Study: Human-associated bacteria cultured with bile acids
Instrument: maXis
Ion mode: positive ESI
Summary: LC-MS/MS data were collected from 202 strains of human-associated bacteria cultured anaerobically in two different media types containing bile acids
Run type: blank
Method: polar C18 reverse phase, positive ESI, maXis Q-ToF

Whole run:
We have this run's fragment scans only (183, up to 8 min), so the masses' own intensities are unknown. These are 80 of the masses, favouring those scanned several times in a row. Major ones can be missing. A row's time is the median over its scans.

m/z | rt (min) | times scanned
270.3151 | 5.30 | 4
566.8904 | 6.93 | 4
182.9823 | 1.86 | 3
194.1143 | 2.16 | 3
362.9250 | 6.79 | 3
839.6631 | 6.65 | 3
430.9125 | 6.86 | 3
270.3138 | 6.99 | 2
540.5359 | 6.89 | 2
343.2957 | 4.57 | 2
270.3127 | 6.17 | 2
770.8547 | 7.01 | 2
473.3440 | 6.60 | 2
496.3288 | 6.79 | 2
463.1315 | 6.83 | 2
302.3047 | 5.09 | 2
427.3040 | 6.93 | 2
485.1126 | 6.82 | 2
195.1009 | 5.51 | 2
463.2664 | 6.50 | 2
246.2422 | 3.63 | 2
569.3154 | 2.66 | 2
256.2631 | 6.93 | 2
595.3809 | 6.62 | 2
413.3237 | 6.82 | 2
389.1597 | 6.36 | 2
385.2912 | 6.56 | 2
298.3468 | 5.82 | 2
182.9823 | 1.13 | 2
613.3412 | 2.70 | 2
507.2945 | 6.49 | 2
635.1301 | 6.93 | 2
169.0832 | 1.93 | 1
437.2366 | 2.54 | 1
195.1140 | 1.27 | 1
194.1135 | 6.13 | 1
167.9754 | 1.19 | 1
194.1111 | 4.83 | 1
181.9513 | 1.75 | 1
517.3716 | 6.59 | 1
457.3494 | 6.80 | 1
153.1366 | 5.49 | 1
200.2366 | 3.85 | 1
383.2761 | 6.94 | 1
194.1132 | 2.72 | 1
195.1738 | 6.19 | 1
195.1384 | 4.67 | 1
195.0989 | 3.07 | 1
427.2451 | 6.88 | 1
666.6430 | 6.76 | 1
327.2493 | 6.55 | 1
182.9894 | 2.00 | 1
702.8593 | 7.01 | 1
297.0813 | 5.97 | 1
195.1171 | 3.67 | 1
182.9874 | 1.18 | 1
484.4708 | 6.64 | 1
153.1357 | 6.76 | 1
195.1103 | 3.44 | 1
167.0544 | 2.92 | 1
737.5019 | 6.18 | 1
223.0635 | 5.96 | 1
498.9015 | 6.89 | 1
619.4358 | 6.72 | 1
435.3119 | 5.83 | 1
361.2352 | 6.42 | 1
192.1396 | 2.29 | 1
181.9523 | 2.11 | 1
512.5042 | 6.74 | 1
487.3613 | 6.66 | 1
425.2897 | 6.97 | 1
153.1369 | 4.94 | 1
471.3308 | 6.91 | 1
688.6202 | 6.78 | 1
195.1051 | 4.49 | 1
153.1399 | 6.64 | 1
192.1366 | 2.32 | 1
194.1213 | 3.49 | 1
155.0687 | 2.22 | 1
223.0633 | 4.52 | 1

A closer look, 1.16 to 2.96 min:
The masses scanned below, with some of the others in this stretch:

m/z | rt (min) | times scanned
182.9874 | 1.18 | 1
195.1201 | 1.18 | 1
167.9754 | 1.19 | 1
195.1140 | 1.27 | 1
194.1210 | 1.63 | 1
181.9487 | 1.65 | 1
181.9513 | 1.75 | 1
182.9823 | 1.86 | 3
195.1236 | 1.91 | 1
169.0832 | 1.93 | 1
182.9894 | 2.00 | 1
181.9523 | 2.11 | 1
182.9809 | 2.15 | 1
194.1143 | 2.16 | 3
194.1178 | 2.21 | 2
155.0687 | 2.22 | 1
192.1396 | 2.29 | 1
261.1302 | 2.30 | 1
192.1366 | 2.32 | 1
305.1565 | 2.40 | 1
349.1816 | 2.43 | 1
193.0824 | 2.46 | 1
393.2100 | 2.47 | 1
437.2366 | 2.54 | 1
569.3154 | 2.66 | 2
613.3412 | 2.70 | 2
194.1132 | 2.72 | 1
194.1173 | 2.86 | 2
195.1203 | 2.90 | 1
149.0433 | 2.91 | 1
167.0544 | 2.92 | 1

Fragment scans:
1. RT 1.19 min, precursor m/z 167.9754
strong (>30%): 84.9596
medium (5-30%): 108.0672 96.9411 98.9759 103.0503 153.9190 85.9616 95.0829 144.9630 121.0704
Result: Likely inorganic or metal-containing ion. Confidence 0.65.

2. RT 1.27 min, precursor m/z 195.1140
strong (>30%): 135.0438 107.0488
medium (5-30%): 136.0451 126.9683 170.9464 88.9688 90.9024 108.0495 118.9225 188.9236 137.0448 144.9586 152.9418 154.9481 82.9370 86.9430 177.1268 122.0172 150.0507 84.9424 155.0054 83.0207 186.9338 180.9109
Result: The ion is C10H15N2O2+. A better scan would help confirm this. Confidence 0.95.
Peak assignments:
  m/z 107.0488 C7H7O+
  m/z 135.0438 C8H7O2+

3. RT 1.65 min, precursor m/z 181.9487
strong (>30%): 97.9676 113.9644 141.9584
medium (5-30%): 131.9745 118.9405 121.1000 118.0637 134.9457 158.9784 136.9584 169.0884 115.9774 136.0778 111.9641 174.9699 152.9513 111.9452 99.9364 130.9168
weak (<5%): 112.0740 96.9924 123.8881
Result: Likely inorganic or metal-containing ion. Confidence 0.65.

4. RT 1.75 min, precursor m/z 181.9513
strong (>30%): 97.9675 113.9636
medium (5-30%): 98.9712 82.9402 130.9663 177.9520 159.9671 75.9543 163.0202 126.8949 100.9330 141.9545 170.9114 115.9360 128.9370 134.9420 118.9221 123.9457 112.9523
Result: Likely inorganic or metal-containing ion. Confidence 0.65.

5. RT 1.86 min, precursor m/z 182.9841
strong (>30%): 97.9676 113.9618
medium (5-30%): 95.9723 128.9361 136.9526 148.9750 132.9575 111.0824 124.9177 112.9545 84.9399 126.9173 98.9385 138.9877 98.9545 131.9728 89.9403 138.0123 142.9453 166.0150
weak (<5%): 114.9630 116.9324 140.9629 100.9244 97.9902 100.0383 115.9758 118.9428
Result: Likely inorganic or metal-containing ion. Confidence 0.65.

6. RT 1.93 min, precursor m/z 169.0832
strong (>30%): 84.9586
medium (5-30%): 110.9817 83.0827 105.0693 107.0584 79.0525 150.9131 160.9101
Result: Losses from the precursor: C3H2O3 to 83.0827.

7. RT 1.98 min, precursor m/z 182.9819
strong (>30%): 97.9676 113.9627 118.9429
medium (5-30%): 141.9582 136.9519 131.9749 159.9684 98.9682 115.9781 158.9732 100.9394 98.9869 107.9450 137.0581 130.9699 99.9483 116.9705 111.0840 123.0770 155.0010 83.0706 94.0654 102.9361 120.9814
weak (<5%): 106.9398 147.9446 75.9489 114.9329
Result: Likely inorganic or metal-containing ion. Confidence 0.65.

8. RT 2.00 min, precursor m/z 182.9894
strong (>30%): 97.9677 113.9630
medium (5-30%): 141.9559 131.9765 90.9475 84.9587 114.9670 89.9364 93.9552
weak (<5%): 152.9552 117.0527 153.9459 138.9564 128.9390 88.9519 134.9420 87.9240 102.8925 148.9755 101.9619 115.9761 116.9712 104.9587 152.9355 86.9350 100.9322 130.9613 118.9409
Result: Likely inorganic or metal-containing ion. Confidence 0.80.

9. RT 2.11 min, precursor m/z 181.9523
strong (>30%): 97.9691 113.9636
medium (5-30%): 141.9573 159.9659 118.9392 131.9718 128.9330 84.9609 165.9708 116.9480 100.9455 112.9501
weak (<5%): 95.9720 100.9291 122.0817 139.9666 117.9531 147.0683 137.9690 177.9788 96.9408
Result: Likely inorganic or metal-containing ion. Confidence 0.80.

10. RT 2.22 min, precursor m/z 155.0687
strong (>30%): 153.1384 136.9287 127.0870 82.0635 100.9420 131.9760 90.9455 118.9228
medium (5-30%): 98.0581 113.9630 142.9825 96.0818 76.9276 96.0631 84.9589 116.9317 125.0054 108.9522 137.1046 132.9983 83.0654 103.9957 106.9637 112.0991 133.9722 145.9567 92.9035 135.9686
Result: No annotation.

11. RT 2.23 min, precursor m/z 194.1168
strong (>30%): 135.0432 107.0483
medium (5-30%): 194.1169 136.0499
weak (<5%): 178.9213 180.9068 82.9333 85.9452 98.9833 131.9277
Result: The ion is C11H16NO2+. A better scan would help confirm this. Confidence 0.97.
Peak assignments:
  m/z 107.0483 C7H7O+
  m/z 135.0432 C8H7O2+
  m/z 194.1169 C11H16NO2+ precursor

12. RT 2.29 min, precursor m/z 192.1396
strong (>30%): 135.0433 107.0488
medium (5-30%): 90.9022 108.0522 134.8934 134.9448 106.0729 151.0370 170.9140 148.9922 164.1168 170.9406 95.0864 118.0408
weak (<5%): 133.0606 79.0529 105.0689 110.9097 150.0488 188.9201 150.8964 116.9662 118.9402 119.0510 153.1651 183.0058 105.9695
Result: The ion is C12H18NO+. A better scan would help confirm this. Some main peaks are unassigned, so the spectrum may be mixed.

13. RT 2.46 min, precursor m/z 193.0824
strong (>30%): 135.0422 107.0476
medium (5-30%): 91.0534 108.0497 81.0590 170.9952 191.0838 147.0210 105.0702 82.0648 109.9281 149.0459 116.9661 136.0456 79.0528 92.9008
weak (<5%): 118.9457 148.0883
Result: Ion formula probably C9H14NaO3+. A better scan would help confirm this. Confidence 0.67.
Possible structures for C9H14O3 [M+Na]+ (probability):
  3-Hexenyl pyruvate, CCC=CCCOC(=O)C(C)=O, p=24%
  something else, p=76%
Peak assignments:
  m/z 91.0534 C7H7+
  m/z 105.0702 C8H9+
  m/z 107.0476 C5H8NaO+
  m/z 135.0422 C6H8NaO2+

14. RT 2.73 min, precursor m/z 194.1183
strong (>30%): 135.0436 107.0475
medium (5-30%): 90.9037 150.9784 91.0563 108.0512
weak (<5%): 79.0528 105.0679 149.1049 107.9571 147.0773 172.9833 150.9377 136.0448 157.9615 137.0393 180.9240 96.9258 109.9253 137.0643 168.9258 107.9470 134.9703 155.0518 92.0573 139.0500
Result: The ion is C11H16NO2+. A better scan would help confirm this. Confidence 0.98.
Possible structures for C11H16NO2 [M]+ (probability):
  (4-carboxyphenyl)methyl-trimethylazanium, C[N+](C)(C)Cc1ccc(C(=O)O)cc1, p=24%
  something else, p=76%
Peak assignments:
  m/z 135.0436 C8H7O2+

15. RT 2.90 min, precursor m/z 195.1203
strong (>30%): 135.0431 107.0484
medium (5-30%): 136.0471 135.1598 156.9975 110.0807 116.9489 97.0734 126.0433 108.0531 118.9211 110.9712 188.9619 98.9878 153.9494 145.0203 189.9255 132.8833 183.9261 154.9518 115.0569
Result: Ion formula probably C11H16NO2+. The selected precursor is its M+1 isotope peak. Confidence 0.79.

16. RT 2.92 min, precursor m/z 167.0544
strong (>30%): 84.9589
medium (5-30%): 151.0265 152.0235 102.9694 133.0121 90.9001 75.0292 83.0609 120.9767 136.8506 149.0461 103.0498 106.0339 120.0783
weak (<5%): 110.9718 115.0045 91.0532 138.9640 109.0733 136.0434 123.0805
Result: Ion formula probably C5H11O6+. A better scan would help confirm this. Some main peaks are unassigned, so the spectrum may be mixed.

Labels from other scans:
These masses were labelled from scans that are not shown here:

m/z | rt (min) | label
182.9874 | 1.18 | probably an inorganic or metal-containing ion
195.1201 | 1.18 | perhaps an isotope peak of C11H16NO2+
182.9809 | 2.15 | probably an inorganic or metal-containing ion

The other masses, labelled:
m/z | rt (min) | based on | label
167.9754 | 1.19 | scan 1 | probably an inorganic or metal-containing ion
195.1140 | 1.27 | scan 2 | probably C10H15N2O2+
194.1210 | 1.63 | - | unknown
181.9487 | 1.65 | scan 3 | probably an inorganic or metal-containing ion
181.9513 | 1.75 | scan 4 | probably an inorganic or metal-containing ion
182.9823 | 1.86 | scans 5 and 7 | probably an inorganic or metal-containing ion
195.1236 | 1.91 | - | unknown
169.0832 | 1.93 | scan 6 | unknown
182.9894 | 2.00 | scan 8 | probably an inorganic or metal-containing ion
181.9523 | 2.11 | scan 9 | probably an inorganic or metal-containing ion
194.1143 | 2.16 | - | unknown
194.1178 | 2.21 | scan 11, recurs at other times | probably C11H16NO2+ (perhaps background, or a peak's tail)
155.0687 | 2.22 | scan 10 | unknown
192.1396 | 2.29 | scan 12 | probably C12H18NO+ (the spectrum may be mixed)
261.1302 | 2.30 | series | probably an ethoxylated polymer, in a series 44.026 Da apart in neutral mass
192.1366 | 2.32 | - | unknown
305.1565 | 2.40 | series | probably an ethoxylated polymer, in a series 44.026 Da apart in neutral mass
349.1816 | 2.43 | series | probably an ethoxylated polymer, in a series 44.026 Da apart in neutral mass
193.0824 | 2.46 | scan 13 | tentatively C9H14NaO3+
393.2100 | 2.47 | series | probably an ethoxylated polymer, in a series 44.026 Da apart in neutral mass
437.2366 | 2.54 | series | probably an ethoxylated polymer, in a series 44.026 Da apart in neutral mass
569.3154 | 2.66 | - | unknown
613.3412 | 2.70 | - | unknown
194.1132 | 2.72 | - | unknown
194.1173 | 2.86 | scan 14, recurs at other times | probably C11H16NO2+ (perhaps background, or a peak's tail)
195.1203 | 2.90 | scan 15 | perhaps an isotope peak of C11H16NO2+
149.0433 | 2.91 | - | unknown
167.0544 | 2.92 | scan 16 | tentatively C5H11O6+ (the spectrum may be mixed)